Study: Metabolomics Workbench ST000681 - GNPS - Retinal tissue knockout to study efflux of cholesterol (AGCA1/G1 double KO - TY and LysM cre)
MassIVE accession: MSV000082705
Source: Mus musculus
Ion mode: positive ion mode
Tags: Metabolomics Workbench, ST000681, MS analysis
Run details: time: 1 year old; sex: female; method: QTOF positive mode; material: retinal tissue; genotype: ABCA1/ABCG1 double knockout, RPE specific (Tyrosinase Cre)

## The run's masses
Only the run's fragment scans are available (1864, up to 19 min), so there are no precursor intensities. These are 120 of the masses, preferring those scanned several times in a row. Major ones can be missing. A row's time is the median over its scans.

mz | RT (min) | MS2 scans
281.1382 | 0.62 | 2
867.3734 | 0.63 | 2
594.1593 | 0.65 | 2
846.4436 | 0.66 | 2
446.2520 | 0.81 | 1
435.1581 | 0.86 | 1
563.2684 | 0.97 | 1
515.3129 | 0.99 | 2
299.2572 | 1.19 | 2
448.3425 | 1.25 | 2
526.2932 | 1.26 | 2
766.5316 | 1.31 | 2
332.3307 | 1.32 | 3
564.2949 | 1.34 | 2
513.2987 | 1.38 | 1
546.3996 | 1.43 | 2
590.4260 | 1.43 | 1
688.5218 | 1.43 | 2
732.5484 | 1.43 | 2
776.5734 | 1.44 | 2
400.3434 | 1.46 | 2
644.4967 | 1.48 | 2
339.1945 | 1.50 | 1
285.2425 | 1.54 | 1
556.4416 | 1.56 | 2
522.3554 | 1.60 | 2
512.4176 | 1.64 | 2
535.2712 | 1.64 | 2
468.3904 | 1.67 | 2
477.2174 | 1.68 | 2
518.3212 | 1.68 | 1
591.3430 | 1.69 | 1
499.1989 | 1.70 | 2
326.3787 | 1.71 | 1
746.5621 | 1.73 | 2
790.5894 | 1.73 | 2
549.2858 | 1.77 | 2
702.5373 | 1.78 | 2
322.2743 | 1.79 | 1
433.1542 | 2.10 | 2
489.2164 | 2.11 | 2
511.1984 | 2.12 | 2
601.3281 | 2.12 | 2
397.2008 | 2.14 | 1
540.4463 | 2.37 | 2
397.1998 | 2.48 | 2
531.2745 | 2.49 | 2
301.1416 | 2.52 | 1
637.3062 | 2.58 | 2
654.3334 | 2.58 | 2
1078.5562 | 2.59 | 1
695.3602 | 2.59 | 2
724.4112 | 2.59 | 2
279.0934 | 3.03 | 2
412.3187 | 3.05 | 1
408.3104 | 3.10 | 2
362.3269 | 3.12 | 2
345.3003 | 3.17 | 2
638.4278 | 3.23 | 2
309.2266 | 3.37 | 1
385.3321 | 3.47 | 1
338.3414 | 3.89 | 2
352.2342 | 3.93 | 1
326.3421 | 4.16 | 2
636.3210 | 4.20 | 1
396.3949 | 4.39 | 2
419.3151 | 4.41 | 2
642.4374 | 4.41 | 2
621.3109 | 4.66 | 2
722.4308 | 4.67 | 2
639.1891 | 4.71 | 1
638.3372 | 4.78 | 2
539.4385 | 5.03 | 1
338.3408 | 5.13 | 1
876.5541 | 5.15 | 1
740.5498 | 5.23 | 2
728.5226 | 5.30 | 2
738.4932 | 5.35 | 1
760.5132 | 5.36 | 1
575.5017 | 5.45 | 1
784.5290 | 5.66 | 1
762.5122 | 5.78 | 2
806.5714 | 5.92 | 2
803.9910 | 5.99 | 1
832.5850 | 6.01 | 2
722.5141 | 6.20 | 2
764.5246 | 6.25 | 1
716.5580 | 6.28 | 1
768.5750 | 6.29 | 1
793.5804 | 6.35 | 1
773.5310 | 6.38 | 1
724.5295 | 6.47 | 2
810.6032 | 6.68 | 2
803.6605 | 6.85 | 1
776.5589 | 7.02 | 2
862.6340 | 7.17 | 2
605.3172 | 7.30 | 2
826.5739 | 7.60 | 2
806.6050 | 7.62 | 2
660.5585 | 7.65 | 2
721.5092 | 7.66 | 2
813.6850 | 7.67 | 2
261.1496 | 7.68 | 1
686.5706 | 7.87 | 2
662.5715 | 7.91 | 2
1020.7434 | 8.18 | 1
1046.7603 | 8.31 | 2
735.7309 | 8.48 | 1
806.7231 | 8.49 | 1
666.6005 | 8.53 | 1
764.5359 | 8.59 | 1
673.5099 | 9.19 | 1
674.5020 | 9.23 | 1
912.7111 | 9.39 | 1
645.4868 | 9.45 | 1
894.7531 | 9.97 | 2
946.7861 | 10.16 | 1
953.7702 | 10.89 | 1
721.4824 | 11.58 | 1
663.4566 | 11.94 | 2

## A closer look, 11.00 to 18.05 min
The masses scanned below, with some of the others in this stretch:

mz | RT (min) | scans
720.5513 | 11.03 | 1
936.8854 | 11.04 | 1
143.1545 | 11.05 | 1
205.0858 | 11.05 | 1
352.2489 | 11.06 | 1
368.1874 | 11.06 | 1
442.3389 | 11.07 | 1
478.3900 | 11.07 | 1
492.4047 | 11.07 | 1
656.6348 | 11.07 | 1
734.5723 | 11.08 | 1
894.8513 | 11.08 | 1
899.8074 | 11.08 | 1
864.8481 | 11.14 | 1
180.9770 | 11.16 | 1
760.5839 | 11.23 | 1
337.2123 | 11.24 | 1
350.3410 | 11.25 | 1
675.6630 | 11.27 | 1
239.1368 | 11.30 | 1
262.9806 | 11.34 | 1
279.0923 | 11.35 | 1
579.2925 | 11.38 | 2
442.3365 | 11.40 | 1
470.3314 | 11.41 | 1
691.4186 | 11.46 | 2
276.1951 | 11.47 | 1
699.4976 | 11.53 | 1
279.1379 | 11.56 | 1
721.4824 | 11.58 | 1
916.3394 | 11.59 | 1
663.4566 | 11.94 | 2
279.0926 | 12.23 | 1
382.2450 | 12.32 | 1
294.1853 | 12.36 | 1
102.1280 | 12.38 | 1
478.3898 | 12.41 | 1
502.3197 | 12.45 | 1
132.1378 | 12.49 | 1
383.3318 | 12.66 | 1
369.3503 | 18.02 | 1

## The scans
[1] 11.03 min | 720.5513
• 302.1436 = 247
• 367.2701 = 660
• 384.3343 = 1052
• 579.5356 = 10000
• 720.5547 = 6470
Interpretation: Level 3: PE 34:0 | C39H78NO8P | [M+H]+. Sum composition; the individual chains are not resolved.
Fragment ions: 720.5547 C39H79NO8P+ (precursor) | 579.5356 C37H71O4+ loss of C2H8NO4P

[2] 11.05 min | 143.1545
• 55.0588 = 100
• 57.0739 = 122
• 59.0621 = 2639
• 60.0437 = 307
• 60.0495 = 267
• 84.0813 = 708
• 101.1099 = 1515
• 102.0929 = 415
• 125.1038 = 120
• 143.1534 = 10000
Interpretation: Ion formula probably C8H19N2+. This ion alone may not settle the call.

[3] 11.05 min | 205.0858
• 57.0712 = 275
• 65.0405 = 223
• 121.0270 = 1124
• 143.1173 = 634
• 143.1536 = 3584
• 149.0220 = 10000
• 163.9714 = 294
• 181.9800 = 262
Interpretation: Ion formula probably C12H13O3+. The call may need more than this one scan.

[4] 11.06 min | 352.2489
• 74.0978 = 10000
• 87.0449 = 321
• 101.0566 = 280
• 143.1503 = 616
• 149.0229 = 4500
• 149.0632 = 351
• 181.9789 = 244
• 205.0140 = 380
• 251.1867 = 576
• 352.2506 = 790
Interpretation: Ion formula C20H34NO4+; adduct and structure open. This scan alone may not settle the call.

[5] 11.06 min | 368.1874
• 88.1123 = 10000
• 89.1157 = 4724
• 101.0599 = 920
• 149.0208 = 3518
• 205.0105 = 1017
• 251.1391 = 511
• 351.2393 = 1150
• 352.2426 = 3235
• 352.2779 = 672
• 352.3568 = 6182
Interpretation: By mass alone: 101.0599 C5H9O2+, 88.1123 C5H14N+.

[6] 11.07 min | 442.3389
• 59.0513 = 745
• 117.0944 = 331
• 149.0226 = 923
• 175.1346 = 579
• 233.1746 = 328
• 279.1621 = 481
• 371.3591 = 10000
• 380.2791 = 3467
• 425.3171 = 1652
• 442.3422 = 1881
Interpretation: Ion formula probably C21H48NO8+. This scan alone may not settle the call. Some main peaks are unassigned, so the spectrum may be mixed.

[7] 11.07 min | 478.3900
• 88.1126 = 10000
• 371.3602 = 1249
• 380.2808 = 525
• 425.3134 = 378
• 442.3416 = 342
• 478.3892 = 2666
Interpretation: Ion formula probably C29H52NO4+. Confidence 0.51. Likely class: Steroids and steroid derivatives.
Fragment ions: 478.3892 C29H52NO4+ (precursor) | 380.2808 C22H38NO4+ loss of C7H14 | 88.1126 C5H14N+

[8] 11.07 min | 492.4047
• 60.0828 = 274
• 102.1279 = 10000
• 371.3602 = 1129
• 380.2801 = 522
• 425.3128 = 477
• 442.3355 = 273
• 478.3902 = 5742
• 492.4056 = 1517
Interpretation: Ion formula probably C30H54NO4+. Confidence 0.50.
Fragment ions: 492.4056 C30H54NO4+ (precursor) | 478.3902 C29H52NO4+ loss of CH2 | 380.2801 C22H38NO4+ loss of C8H16 | 102.1279 C6H16N+

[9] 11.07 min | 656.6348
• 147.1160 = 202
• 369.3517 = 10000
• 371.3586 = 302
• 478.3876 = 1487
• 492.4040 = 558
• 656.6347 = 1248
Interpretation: Lipid: CE 17:0 (C44H78O2, [M+NH4]+).
Fragment ions: 656.6347 C44H82NO2+ (precursor) | 369.3517 C27H45+

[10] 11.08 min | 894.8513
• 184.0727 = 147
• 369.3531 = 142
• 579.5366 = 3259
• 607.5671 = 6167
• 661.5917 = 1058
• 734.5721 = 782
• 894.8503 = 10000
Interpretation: Level 3: TG 53:0 | C56H108O6 | [M+NH4]+.
Fragment ions: 894.8503 C56H112NO6+ (precursor) | 607.5671 C39H75O4+ | 579.5366 C37H71O4+

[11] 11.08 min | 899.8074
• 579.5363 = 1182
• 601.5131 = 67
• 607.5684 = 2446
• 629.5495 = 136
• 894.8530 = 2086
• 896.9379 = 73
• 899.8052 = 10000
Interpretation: Comes out with scan 10, and together they fit one molecule, C56H108O6, as [M+NH4]+ there and [M+Na]+ here. So this ion is probably C56H108NaO6+.
Fragment ions: 899.8052 C56H108NaO6+ (precursor) | 629.5495 C39H74NaO4+ | 607.5684 C39H75O4+ | 579.5363 C37H71O4+

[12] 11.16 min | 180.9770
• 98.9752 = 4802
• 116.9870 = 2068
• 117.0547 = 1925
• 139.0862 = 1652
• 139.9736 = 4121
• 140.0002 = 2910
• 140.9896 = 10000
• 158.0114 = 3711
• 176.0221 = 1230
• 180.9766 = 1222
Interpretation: No annotation.

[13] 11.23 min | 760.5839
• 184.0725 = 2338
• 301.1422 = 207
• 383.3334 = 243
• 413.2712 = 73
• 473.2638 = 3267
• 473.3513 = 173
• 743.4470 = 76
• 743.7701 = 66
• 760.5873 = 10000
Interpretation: Lipid: PC 34:1 (C42H82NO8P, [M+H]+). Sum composition; the individual chains are not resolved.
Fragment ions: 760.5873 C42H83NO8P+ (precursor) | 184.0725 C5H15NO4P+

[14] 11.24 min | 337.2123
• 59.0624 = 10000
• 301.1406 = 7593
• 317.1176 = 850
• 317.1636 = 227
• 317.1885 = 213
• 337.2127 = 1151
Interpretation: Likely metal adduct ion. Confidence 0.54.

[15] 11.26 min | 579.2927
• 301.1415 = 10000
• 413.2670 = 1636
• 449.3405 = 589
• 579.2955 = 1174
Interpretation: Ion formula C32H44NaO8+; adduct and structure open. Confidence 0.98.

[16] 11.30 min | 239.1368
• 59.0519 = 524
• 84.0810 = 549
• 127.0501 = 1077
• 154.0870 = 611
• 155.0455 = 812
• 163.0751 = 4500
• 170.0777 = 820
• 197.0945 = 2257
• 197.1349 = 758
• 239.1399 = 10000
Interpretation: By mass alone: 84.0810 C5H10N+.

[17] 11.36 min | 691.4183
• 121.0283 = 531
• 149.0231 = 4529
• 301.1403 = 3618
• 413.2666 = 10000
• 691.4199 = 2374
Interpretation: Ion formula probably C40H60NaO8+. This scan alone may not settle the call. Confidence 0.83.
Fragment ions: 691.4199 C40H60NaO8+ (precursor) | 301.1403 C16H22NaO4+ | 149.0231 C8H5O3+ | 121.0283 C7H5O2+

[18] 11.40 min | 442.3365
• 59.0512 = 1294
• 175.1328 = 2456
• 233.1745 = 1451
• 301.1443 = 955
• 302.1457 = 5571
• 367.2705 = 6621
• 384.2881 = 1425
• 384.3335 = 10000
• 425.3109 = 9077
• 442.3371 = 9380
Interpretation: Likely formula C21H44O8 ([M+NH4]+, ion C21H48NO8+).

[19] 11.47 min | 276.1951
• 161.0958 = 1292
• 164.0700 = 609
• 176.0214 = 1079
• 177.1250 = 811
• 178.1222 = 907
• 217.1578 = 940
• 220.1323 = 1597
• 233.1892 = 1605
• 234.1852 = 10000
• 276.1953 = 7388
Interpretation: Likely formula C17H25NO2 ([M+H]+, ion C17H26NO2+). Confidence 0.75.
Fragment ions: 276.1953 C17H26NO2+ (precursor) | 234.1852 C15H24NO+ loss of C2H2O | 233.1892 C16H25O+ loss of HNCO | 220.1323 C13H18NO2+ loss of C4H8 | 217.1578 C15H21O+ loss of C2H5NO | 178.1222 C11H16NO+ loss of C6H10O | 164.0700 C9H10NO2+ loss of C8H16 | 161.0958 C11H13O+ loss of C6H13NO

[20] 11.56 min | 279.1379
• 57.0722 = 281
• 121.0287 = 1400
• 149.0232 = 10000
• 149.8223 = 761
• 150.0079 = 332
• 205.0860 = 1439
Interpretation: Formula candidates: C11H23N2O4S+, score 0.17.

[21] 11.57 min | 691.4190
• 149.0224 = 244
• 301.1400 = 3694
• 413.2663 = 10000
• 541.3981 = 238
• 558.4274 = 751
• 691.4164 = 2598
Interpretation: Ion formula probably C40H60NaO8+. Confidence 0.68.
Fragment ions: 691.4164 C40H60NaO8+ (precursor) | 301.1400 C16H22NaO4+

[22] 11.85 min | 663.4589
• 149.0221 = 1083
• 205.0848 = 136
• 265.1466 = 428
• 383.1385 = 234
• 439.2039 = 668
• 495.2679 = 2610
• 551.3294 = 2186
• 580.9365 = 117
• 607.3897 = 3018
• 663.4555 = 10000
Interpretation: [M+H]+ of C42H63O4P; probably Tris(2,4-di-tert-butylphenyl)phosphate, CC(C)(C)c1ccc(OP(=O)(Oc2ccc(C(C)(C)C)cc2C(C)(C)C)Oc2ccc(C(C)(C)C)cc2C(C)(C)C)c(C(C)(C)C)c1 or a near isomer. Confidence 0.72. Likely class: Organic phosphoric acids and derivatives.
Fragment ions: 663.4555 C42H64O4P+ (precursor) | 607.3897 C38H56O4P+ loss of C4H8 | 551.3294 C34H48O4P+ loss of C8H16 | 495.2679 C30H40O4P+ loss of C12H24 | 439.2039 C26H32O4P+ | 383.1385 C22H24O4P+
Candidates for C42H63O4P [M+H]+, with the chance of each: 0.38 Tris(2,4-di-tert-butylphenyl)phosphate, CC(C)(C)c1ccc(OP(=O)(Oc2ccc(C(C)(C)C)cc2C(C)(C)C)Oc2ccc(C(C)(C)C)cc2C(C)(C)C)c(C(C)(C)C)c1 | 0.04 tris(3,5-ditert-butylphenyl) phosphate, CC(C)(C)c1cc(OP(=O)(Oc2cc(C(C)(C)C)cc(C(C)(C)C)c2)Oc2cc(C(C)(C)C)cc(C(C)(C)C)c2)cc(C(C)(C)C)c1 | 0.58 not listed

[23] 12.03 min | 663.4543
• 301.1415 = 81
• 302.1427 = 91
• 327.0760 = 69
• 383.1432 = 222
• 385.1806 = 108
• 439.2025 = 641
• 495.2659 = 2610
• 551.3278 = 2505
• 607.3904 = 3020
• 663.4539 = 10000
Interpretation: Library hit: Tris(2,4-di-tert-butylphenyl)phosphate; C42H63O4P; [M+H]+; CC(C)(C)c1ccc(OP(=O)(Oc2ccc(C(C)(C)C)cc2C(C)(C)C)Oc2ccc(C(C)(C)C)cc2C(C)(C)C)c(C(C)(C)C)c1. (Organic phosphoric acids and derivatives).
Fragment ions: 663.4539 C42H64O4P+ (precursor) | 607.3904 C38H56O4P+ loss of C4H8 | 551.3278 C34H48O4P+ loss of C8H16 | 495.2659 C30H40O4P+ loss of C12H24 | 439.2025 C26H32O4P+

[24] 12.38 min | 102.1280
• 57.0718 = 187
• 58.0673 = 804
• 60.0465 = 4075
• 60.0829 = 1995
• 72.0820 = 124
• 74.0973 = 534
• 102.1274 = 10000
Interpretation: Likely formula C6H15N ([M+H]+, ion C6H16N+).

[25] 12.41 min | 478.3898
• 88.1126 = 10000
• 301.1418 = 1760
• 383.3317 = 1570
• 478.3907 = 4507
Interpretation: Ion formula probably C29H52NO4+. Confidence 0.83. Likely class: Steroids and steroid derivatives.
Fragment ions: 478.3907 C29H52NO4+ (precursor) | 383.3317 C27H43O+ | 88.1126 C5H14N+

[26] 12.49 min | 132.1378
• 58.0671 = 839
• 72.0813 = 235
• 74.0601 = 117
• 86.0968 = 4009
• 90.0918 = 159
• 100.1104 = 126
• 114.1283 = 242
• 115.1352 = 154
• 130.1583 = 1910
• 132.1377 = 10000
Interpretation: Ion formula probably C7H18NO+. The call may need more than this one scan. Confidence 0.78.
Fragment ions: 132.1377 C7H18NO+ (precursor) | 114.1283 C7H16N+ loss of H2O | 86.0968 C5H12N+ loss of C2H6O | 72.0813 C4H10N+ loss of C3H8O

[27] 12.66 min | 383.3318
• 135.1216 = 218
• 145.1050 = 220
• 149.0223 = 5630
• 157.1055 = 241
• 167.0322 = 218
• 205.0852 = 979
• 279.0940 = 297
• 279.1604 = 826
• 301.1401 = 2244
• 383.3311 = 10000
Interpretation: Ion formula probably C27H43O+. The call may need more than this one scan.

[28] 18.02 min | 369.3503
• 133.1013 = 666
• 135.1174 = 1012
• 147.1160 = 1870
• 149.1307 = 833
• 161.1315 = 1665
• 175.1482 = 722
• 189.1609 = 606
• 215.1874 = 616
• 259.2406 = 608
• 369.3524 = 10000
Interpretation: Ion formula C27H45+; adduct and structure open. Confidence 1.00. Likely class: Steroids and steroid derivatives.
Fragment ions: 369.3524 C27H45+ (precursor) | 259.2406 C19H31+ loss of C8H14 | 175.1482 C13H19+ loss of C14H26 | 161.1315 C12H17+ | 147.1160 C11H15+ | 135.1174 C10H15+ | 133.1013 C10H13+

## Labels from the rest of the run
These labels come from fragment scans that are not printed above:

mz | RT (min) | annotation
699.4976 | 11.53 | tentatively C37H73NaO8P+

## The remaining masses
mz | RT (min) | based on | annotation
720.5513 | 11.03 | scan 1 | PE 34:0, C39H78NO8P [M+H]+
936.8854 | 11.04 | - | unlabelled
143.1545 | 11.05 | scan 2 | tentatively C8H19N2+
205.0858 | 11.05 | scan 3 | tentatively C12H13O3+
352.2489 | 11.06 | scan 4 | probably C20H34NO4+
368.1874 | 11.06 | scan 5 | unlabelled
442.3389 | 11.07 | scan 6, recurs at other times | tentatively C21H48NO8+ (the spectrum may be mixed) (perhaps background, or a peak's tail)
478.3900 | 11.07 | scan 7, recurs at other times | tentatively C29H52NO4+ (perhaps background, or a peak's tail)
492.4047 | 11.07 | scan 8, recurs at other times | tentatively C30H54NO4+ (perhaps background, or a peak's tail)
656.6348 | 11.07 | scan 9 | CE 17:0, C44H78O2 [M+NH4]+
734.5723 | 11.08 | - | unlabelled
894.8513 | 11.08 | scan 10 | TG 53:0, C56H108O6 [M+NH4]+
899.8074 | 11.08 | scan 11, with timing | probably [M+Na]+ of the molecule that gives 894.8513 (TG 53:0)
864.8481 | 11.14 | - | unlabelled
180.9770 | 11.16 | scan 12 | unlabelled
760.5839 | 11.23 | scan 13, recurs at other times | PC 34:1, C42H82NO8P [M+H]+ (perhaps background, or a peak's tail)
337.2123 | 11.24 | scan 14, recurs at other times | probably a metal adduct ion (perhaps background, or a peak's tail)
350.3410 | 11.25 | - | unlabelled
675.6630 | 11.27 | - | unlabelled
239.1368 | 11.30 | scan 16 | unlabelled
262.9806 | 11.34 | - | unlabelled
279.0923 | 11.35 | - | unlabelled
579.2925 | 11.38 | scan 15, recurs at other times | C32H44NaO8+ (perhaps background, or a peak's tail)
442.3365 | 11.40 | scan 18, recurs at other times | probably C21H44O8 [M+NH4]+ (perhaps background, or a peak's tail)
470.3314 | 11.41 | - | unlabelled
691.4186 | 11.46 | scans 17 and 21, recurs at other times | tentatively C40H60NaO8+ (perhaps background, or a peak's tail)
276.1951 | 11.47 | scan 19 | probably C17H25NO2 [M+H]+
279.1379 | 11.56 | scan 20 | unlabelled
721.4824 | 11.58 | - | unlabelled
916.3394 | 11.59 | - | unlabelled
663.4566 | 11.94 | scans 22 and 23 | likely Tris(2,4-di-tert-butylphenyl)phosphate or an isomer, C42H63O4P [M+H]+, usually a lab contaminant
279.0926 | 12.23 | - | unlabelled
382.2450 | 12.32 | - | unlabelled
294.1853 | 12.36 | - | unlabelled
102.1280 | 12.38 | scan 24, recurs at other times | probably C6H15N [M+H]+ (perhaps background, or a peak's tail)
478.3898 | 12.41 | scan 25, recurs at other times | tentatively C29H52NO4+ (perhaps background, or a peak's tail)
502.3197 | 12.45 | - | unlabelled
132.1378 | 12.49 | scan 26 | tentatively C7H18NO+
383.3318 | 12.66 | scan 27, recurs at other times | tentatively C27H43O+ (perhaps background, or a peak's tail)
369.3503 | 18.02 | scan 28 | C27H45+

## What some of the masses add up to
- At 11.08 min, 2 masses probably come from one molecule, TG 53:0 (C56H108O6): 894.8513 [M+NH4]+ and 899.8074 [M+Na]+.